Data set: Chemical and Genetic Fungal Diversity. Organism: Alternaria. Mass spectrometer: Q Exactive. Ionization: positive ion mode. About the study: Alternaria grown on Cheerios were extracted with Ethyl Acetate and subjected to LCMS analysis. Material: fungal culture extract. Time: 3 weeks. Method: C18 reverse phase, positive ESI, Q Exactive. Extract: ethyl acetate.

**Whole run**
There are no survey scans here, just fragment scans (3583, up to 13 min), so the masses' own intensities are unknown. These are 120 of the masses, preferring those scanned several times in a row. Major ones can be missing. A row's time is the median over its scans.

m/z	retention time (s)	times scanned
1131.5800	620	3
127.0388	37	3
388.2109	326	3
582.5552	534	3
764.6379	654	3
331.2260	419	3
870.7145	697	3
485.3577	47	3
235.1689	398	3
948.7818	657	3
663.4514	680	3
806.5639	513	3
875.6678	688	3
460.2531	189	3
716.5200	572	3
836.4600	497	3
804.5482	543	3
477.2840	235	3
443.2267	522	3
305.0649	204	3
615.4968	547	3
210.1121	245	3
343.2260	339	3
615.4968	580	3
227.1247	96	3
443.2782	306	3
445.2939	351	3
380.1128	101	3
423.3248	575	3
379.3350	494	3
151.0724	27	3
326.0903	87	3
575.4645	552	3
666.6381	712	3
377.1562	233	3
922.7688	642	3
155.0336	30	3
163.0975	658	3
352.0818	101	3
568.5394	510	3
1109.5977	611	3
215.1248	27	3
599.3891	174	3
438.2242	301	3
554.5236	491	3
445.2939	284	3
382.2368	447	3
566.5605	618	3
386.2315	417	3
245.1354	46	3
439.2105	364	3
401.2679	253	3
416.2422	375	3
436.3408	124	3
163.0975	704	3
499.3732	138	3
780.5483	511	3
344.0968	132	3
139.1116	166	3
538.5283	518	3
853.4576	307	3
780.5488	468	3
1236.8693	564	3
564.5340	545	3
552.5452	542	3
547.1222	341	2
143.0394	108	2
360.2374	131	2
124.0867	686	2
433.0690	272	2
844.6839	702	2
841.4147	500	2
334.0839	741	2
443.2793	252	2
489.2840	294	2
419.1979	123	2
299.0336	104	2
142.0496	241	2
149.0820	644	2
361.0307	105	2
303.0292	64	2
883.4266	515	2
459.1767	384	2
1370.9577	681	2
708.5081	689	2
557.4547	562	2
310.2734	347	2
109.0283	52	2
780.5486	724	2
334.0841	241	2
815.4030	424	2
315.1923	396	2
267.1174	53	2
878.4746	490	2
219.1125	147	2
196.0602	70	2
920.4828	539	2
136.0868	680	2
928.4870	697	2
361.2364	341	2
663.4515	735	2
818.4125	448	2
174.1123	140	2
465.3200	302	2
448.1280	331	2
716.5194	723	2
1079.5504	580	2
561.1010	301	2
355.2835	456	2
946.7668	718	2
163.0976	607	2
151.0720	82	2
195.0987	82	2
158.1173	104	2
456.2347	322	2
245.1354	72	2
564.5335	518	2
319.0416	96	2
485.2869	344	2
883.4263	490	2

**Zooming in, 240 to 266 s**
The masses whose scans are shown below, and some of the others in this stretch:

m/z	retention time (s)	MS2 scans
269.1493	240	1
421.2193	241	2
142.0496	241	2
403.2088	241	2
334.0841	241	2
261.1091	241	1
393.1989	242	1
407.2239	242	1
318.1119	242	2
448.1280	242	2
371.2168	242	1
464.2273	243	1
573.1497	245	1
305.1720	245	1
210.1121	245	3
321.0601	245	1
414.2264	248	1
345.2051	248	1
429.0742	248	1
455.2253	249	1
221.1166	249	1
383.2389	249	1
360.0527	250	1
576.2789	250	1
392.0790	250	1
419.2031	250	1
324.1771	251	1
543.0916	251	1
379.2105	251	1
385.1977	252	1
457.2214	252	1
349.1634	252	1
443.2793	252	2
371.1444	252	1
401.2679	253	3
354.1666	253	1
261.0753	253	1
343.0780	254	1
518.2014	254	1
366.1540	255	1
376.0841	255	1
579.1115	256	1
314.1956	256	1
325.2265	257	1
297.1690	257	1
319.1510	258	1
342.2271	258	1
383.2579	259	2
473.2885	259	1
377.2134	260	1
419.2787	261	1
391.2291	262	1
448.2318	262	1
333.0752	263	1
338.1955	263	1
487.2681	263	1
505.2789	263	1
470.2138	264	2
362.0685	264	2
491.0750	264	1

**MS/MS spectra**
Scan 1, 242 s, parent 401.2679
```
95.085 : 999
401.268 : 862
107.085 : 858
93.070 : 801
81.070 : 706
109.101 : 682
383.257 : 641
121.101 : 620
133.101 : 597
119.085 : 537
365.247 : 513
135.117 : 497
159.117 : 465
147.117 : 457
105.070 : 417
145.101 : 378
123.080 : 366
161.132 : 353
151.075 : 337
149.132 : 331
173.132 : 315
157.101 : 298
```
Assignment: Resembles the [M+H-H2O]+ spectrum of terpestacin (CC1=CCC2(C)C(=O)C(O)=C(C(C)CO)C2CC=C(C)C(O)CCC(C)=CCC1, m/z 385.2737); the precursor differs by +O. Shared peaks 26, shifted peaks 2. Ion formula C25H37O4+. Suggests an extra oxygen (hydroxylated or oxidized form). The formula is firmer than the structure.
Peak assignments: 401.268: C25H37O4+ (precursor) | 383.257: C25H35O3+ | 365.247: C25H33O2+ | 173.132: C13H17+ | 161.132: C12H17+ | 159.117: C12H15+ | 157.101: C12H13+ | 151.075: C9H11O2+ | 149.132: C11H17+ | 147.117: C11H15+ | 145.101: C11H13+ | 135.117: C10H15+ | 133.101: C10H13+ | 123.080: C8H11O+ | 119.085: C9H11+ | 109.101: C8H13+ | 107.085: C8H11+ | 105.070: C8H9+ | 95.085: C7H11+ | 93.070: C7H9+ | 81.070: C6H9+

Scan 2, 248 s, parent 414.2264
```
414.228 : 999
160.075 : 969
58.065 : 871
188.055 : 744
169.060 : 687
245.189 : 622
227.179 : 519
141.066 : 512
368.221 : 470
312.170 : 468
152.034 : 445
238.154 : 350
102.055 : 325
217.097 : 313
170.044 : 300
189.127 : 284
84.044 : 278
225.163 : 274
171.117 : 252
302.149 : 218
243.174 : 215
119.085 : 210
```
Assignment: Tentative composition C24H32NO5+. This scan alone may not settle the call.
Peak assignments: 414.228: C24H32NO5+ (precursor) | 368.221: C23H30NO3+ | 245.189: C17H25O+ | 243.174: C17H23O+ | 227.179: C17H23+ | 225.163: C17H21+ | 189.127: C13H17O+ | 188.055: C7H10NO5+ | 171.117: C13H15+ | 170.044: C7H8NO4+ | 160.075: C10H10NO+ | 152.034: C7H6NO3+ | 119.085: C9H11+ | 102.055: C4H8NO2+ | 84.044: C4H6NO+ | 58.065: C3H8N+

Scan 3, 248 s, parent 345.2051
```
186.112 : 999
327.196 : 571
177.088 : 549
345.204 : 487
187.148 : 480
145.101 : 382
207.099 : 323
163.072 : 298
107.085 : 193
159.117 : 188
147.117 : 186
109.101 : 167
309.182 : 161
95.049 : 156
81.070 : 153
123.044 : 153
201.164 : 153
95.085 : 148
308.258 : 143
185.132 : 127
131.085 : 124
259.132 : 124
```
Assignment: Composition C21H29O4+; not identified further.
Peak assignments: 345.204: C21H29O4+ (precursor) | 259.132: C16H19O3+ | 201.164: C15H21+ | 187.148: C14H19+ | 185.132: C14H17+ | 159.117: C12H15+ | 147.117: C11H15+ | 145.101: C11H13+ | 131.085: C10H11+ | 123.044: C7H7O2+ | 109.101: C8H13+ | 107.085: C8H11+ | 95.085: C7H11+ | 95.049: C6H7O+ | 81.070: C6H9+

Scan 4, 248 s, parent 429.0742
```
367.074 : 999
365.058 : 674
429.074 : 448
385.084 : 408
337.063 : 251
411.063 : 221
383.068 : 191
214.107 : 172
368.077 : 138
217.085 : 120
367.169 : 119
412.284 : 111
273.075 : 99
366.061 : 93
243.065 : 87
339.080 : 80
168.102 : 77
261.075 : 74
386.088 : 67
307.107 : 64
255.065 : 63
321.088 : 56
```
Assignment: C20H17N2O7S+; most likely C20H16N2O7S as [M+H]+. No structure assigned.
Peak assignments: 429.074: C20H17N2O7S+ (precursor) | 411.063: C20H15N2O6S+ | 385.084: C19H17N2O5S+ | 383.068: C19H15N2O5S+ | 367.074: C19H15N2O4S+ | 365.058: C19H13N2O4S+ | 339.080: C18H15N2O3S+ | 337.063: C18H13N2O3S+ | 307.107: C18H15N2O3+ | 273.075: C15H13O5+ | 261.075: C14H13O5+ | 255.065: C15H11O4+ | 243.065: C14H11O4+ | 217.085: C13H13O3+

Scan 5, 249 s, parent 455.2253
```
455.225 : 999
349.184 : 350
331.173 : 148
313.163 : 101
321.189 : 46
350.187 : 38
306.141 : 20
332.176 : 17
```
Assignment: Tentatively CC(C)CC1NC(=O)C(C)N(C)C(=O)CNC(=O)C(C(O)c2ccccc2)N(C)C1=O or a related isomer (C22H32N4O5, [M+Na]+).
Peak assignments: 455.225: C22H32N4NaO5+ (precursor) | 349.184: C15H26N4NaO4+ | 331.173: C15H24N4NaO3+ | 321.189: C14H26N4NaO3+ | 313.163: C15H22N4NaO2+ | 306.141: C13H21N3NaO4+

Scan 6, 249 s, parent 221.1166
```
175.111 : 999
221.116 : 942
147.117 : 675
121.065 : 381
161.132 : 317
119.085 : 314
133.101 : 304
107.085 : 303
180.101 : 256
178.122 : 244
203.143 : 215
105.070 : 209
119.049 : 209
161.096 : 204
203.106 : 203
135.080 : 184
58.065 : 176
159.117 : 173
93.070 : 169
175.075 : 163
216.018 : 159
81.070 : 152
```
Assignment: C13H17O3+; most likely C13H16O3 as [M+H]+. No structure assigned.
Peak assignments: 221.116: C13H17O3+ (precursor) | 203.106: C13H15O2+ | 175.111: C12H15O+ | 175.075: C11H11O2+ | 161.096: C11H13O+ | 159.117: C12H15+ | 147.117: C11H15+ | 135.080: C9H11O+ | 133.101: C10H13+ | 121.065: C8H9O+ | 119.085: C9H11+ | 119.049: C8H7O+ | 107.085: C8H11+ | 105.070: C8H9+ | 93.070: C7H9+ | 81.070: C6H9+

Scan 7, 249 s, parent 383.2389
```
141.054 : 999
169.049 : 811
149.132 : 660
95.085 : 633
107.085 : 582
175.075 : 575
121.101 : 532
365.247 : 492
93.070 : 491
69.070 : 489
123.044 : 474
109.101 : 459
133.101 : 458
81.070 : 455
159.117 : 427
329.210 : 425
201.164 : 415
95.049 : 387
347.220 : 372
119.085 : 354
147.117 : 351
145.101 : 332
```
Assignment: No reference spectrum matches. Formula: undetermined. Fragments with one fitting formula: 169.049 C8H9O4+, 159.117 C12H15+, 149.132 C11H17+, 147.117 C11H15+, 145.101 C11H13+, 141.054 C7H9O3+, 133.101 C10H13+, 123.044 C7H7O2+, 119.085 C9H11+, 109.101 C8H13+, 107.085 C8H11+, 95.085 C7H11+, 95.049 C6H7O+, 93.070 C7H9+, 81.070 C6H9+, 69.070 C5H9+.

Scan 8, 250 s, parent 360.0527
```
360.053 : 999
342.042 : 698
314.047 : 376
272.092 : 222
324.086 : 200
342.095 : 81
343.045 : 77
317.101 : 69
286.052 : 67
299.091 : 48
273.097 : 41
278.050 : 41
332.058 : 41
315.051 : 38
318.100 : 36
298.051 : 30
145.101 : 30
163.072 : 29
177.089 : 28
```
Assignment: C17H14NO6S+; most likely C17H13NO6S as [M+H]+. No structure assigned.
Peak assignments: 360.053: C17H14NO6S+ (precursor) | 342.042: C17H12NO5S+ | 332.058: C16H14NO5S+ | 314.047: C16H12NO4S+ | 286.052: C15H12NO3S+ | 272.092: C15H14NO4+

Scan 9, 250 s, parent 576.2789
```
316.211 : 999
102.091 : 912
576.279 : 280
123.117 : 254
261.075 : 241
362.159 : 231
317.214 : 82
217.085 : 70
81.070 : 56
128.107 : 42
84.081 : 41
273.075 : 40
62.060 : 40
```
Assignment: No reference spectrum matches. Ranked ion formulas (unconfirmed): C30H42NO10+, score 0.85. Assuming C30H42NO10+: fragments: 362.159 C19H24NO6+, 316.211 C16H30NO5+, 273.075 C15H13O5+, 261.075 C14H13O5+, 217.085 C13H13O3+, 123.117 C9H15+, 81.070 C6H9+.

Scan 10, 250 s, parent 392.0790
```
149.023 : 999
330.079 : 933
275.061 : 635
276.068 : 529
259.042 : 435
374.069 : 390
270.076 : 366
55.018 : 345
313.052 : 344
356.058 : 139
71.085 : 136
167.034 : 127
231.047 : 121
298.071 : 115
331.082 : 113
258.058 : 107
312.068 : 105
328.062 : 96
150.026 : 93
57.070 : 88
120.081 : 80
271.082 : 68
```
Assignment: Reads as metal adduct ion.

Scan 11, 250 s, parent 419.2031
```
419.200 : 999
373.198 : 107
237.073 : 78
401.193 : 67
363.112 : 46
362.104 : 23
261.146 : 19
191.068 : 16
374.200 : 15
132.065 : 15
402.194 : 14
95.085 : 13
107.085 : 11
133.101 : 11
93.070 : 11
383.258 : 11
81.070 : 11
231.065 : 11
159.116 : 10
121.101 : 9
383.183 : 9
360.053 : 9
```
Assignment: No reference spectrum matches. Ranked ion formulas (unconfirmed): C21H32NaO7+, score 0.55. Top candidate: [M+Na]+ of C21H32O7. Assuming C21H32NaO7+: fragments: 401.193 C21H30NaO6+, 373.198 C20H30NaO5+, 261.146 C14H22NaO3+, 237.073 C10H14NaO5+, 191.068 C9H12NaO3+, 159.116 C12H15+, 133.101 C10H13+, 107.085 C8H11+, 95.085 C7H11+, 93.070 C7H9+, 81.070 C6H9+. Mass differences fit H2O to 401.193, CH2O2 to 373.198.

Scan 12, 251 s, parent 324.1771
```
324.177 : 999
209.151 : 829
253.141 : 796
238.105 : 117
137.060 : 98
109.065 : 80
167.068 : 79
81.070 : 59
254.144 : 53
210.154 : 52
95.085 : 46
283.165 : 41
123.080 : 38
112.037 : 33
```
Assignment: C15H27NNaO5+; most likely C15H27NO5 as [M+Na]+. No structure assigned.
Possible structures for C15H27NO5 [M+Na]+ (probability): CC(NC(=O)C(C)C1CCC(CC(O)C(C)C)O1)C(=O)O (in silico) 0.06 | CCC(O)C(C)C1CCC(C(C)C(=O)NC(C)C(=O)O)O1 (in silico) 0.05 | something else 0.89
Peak assignments: 324.177: C15H27NNaO5+ (precursor) | 253.141: C12H22NaO4+ | 238.105: C10H17NNaO4+ | 209.151: C11H22NaO2+ | 167.068: C7H12NaO3+ | 137.060: C8H9O2+ | 123.080: C8H11O+ | 112.037: C3H7NNaO2+ | 109.065: C7H9O+ | 95.085: C7H11+ | 81.070: C6H9+

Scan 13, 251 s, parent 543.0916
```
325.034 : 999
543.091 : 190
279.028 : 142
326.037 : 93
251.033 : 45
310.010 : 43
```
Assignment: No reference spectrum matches. Formula: undetermined.

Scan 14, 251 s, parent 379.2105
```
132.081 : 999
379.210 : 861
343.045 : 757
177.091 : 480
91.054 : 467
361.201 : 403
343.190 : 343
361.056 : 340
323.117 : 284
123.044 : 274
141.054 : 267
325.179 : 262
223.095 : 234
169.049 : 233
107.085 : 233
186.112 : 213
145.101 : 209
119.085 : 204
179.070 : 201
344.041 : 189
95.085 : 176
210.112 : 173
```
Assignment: C21H31O6+; most likely C21H30O6 as [M+H]+. No structure assigned.
Peak assignments: 379.210: C21H31O6+ (precursor) | 361.201: C21H29O5+ | 343.190: C21H27O4+ | 325.179: C21H25O3+ | 223.095: C12H15O4+ | 179.070: C10H11O3+ | 177.091: C11H13O2+ | 169.049: C8H9O4+ | 145.101: C11H13+ | 141.054: C7H9O3+ | 123.044: C7H7O2+ | 119.085: C9H11+ | 107.085: C8H11+ | 95.085: C7H11+ | 91.054: C7H7+

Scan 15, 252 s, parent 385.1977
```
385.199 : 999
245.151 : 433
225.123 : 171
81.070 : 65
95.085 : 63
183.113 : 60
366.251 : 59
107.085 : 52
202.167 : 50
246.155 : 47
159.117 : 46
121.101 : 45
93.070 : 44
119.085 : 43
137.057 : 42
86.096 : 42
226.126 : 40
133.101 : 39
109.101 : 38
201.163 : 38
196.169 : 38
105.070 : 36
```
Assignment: Tentative composition C21H30NaO5+.
Peak assignments: 385.199: C21H30NaO5+ (precursor) | 245.151: C14H22NaO2+ | 201.163: C15H21+ | 159.117: C12H15+ | 137.057: C6H10NaO2+ | 133.101: C10H13+ | 119.085: C9H11+ | 109.101: C8H13+ | 107.085: C8H11+ | 105.070: C8H9+ | 95.085: C7H11+ | 93.070: C7H9+ | 81.070: C6H9+

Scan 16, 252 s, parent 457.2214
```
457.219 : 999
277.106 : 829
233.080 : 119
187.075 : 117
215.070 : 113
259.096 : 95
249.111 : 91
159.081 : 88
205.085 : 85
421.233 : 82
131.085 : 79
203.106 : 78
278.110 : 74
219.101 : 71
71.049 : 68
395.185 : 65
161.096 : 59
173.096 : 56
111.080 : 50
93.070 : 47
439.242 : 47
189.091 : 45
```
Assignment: Composition C26H33O7+; not identified further. This scan alone may not settle the call.
Peak assignments: 457.219: C26H33O7+ (precursor) | 395.185: C24H27O5+ | 277.106: C15H17O5+ | 259.096: C15H15O4+ | 249.111: C14H17O4+ | 233.080: C13H13O4+ | 219.101: C13H15O3+ | 215.070: C13H11O3+ | 205.085: C12H13O3+ | 203.106: C13H15O2+ | 189.091: C12H13O2+ | 187.075: C12H11O2+ | 173.096: C12H13O+ | 161.096: C11H13O+ | 159.081: C11H11O+ | 131.085: C10H11+ | 111.080: C7H11O+ | 93.070: C7H9+ | 71.049: C4H7O+

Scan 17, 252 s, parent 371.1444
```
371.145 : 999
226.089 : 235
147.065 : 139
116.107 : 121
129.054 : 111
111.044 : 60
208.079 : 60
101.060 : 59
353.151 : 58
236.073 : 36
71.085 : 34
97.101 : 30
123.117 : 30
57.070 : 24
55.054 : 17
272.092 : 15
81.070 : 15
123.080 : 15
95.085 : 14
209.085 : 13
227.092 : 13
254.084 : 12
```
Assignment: Composition C19H24NaO6+; not identified further. This scan alone may not settle the call.

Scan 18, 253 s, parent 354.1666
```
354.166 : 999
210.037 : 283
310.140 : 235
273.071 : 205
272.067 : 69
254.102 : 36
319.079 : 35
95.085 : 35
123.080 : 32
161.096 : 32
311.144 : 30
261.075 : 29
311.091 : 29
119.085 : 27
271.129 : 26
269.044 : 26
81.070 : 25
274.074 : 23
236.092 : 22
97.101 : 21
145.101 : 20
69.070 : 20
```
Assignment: C19H25NNaO4+; most likely C19H25NO4 as [M+Na]+. No structure assigned.

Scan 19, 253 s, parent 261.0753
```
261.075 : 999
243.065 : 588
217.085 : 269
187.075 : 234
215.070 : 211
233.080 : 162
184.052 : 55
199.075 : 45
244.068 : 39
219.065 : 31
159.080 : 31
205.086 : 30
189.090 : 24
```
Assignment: Composition C14H13O5+; not identified further.
Peak assignments: 261.075: C14H13O5+ (precursor) | 243.065: C14H11O4+ | 233.080: C13H13O4+ | 219.065: C12H11O4+ | 217.085: C13H13O3+ | 215.070: C13H11O3+ | 205.086: C12H13O3+ | 199.075: C13H11O2+ | 189.090: C12H13O2+ | 187.075: C12H11O2+ | 159.080: C11H11O+

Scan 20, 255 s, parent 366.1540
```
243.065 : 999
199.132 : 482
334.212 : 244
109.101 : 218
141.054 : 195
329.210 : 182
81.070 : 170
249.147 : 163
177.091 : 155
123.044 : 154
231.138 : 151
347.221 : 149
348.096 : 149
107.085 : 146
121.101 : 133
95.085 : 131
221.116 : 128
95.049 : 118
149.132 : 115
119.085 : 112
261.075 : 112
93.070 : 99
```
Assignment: Tentative composition C18H24NO7+.
Peak assignments: 261.075: C14H13O5+ | 249.147: C15H21O3+ | 231.138: C15H19O2+ | 221.116: C13H17O3+ | 199.132: C11H19O3+ | 177.091: C11H13O2+ | 149.132: C11H17+ | 141.054: C7H9O3+ | 123.044: C7H7O2+ | 119.085: C9H11+ | 109.101: C8H13+ | 107.085: C8H11+ | 95.085: C7H11+ | 95.049: C6H7O+ | 93.070: C7H9+ | 81.070: C6H9+

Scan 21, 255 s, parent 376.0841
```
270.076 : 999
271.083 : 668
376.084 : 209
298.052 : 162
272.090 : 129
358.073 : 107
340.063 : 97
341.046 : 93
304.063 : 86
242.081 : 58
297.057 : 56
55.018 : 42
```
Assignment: C18H18NO6S+; most likely C18H17NO6S as [M+H]+. No structure assigned.
Peak assignments: 376.084: C18H18NO6S+ (precursor) | 358.073: C18H16NO5S+ | 340.063: C18H14NO4S+ | 304.063: C15H14NO4S+ | 298.052: C16H12NO3S+ | 297.057: C17H13O3S+ | 271.083: C15H13NO4+• | 270.076: C15H12NO4+ | 242.081: C14H12NO3+ | 55.018: C3H3O+

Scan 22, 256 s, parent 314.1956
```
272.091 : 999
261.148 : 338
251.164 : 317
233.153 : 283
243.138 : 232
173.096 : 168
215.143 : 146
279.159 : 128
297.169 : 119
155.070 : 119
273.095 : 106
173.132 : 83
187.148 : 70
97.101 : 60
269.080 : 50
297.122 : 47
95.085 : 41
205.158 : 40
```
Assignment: C16H28NO5+; most likely C16H24O5 as [M+NH4]+. No structure assigned.
Peak assignments: 297.169: C16H25O5+ | 279.159: C16H23O4+ | 261.148: C16H21O3+ | 251.164: C15H23O3+ | 243.138: C16H19O2+ | 233.153: C15H21O2+ | 215.143: C15H19O+ | 205.158: C14H21O+ | 187.148: C14H19+ | 173.132: C13H17+ | 155.070: C8H11O3+ | 97.101: C7H13+ | 95.085: C7H11+

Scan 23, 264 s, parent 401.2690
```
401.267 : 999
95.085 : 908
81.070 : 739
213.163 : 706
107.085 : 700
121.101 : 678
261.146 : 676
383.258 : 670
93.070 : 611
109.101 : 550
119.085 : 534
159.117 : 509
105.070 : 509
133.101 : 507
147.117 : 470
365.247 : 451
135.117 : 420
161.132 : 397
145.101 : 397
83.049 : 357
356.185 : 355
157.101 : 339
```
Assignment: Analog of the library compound (COC(=O)C1(C)CCC2(C)CCC3(C)C(=C2C1)CC(=O)C1C2(C)CCC(O)C(C)(C)C2CCC13C); mass difference -84.0939, -C6H12. (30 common, 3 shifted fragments) Ion C25H37O4+, neutral C25H36O4. Treat the relationship as a lead only.
Peak assignments: 401.267: C25H37O4+ (precursor) | 213.163: C16H21+ | 161.132: C12H17+ | 159.117: C12H15+ | 157.101: C12H13+ | 147.117: C11H15+ | 145.101: C11H13+ | 135.117: C10H15+ | 133.101: C10H13+ | 119.085: C9H11+ | 109.101: C8H13+ | 107.085: C8H11+ | 105.070: C8H9+ | 95.085: C7H11+ | 93.070: C7H9+ | 83.049: C5H7O+ | 81.070: C6H9+

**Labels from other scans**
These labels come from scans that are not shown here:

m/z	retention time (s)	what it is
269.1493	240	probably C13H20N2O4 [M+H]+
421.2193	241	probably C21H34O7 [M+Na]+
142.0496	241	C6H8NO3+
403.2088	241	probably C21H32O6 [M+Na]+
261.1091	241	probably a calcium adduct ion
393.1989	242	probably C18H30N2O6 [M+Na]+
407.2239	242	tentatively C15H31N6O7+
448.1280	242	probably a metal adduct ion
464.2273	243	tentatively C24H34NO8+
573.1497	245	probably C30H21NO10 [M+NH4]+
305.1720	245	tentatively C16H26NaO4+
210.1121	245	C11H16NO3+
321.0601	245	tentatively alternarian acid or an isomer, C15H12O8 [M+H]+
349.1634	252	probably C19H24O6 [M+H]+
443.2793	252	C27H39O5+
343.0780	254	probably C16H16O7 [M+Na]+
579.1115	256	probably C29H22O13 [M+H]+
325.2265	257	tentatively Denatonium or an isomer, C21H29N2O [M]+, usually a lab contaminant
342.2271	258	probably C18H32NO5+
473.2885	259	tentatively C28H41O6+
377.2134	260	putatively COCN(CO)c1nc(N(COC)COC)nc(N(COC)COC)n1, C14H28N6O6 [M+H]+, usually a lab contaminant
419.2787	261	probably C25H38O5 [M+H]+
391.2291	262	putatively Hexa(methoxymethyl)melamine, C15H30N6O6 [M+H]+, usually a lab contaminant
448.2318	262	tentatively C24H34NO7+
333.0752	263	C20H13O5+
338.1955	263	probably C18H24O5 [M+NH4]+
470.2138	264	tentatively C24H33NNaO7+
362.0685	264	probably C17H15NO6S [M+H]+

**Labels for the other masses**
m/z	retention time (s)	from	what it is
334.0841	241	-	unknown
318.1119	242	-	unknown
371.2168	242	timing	probably [M+H]+ of the molecule that gives 393.1989 (C18H30N2O6)
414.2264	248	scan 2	tentatively C24H32NO5+
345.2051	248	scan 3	C21H29O4+
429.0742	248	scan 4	probably C20H16N2O7S [M+H]+
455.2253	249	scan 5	tentatively CC(C)CC1NC(=O)C(C)N(C)C(=O)CNC(=O)C(C(O)c2ccccc2)N(C)C1=O or an isomer, C22H32N4O5 [M+Na]+
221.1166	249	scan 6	probably C13H16O3 [M+H]+
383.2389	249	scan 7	unknown
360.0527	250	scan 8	probably C17H13NO6S [M+H]+
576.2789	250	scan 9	unknown
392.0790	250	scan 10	probably a metal adduct ion
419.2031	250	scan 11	unknown
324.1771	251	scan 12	probably C15H27NO5 [M+Na]+
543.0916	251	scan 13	unknown
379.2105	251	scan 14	probably C21H30O6 [M+H]+
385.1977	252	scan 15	tentatively C21H30NaO5+
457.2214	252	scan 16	probably C26H33O7+
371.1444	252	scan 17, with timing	probably [M+Na]+ of the molecule that gives 349.1634 (C19H24O6)
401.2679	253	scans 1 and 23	C25H37O4+
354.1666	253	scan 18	probably C19H25NO4 [M+Na]+
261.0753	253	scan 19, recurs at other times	C14H13O5+ (perhaps background, or a peak's tail)
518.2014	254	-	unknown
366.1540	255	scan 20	tentatively C18H24NO7+
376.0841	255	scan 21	probably C18H17NO6S [M+H]+
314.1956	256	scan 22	probably C16H24O5 [M+NH4]+
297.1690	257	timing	probably [M+H]+ of the molecule that gives 314.1956 (C16H24O5)
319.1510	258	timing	probably [M+Na]+ of the molecule that gives 314.1956 (C16H24O5)
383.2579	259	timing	probably [M+H-2H2O]+ of the molecule that gives 419.2787 (C25H38O5)
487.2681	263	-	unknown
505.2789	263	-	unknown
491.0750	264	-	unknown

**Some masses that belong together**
- At 242 s, 2 masses probably come from one molecule, C18H30N2O6: 393.1989 [M+Na]+ and 371.2168 [M+H]+.
- At 252 s, 2 masses probably come from one molecule, C19H24O6: 349.1634 [M+H]+ and 371.1444 [M+Na]+.
- At 256 s, 3 masses probably come from one molecule, C16H24O5: 314.1956 [M+NH4]+, 297.1690 [M+H]+ and 319.1510 [M+Na]+.
- At 261 s, 2 masses probably come from one molecule, C25H38O5: 419.2787 [M+H]+ and 383.2579 [M+H-2H2O]+.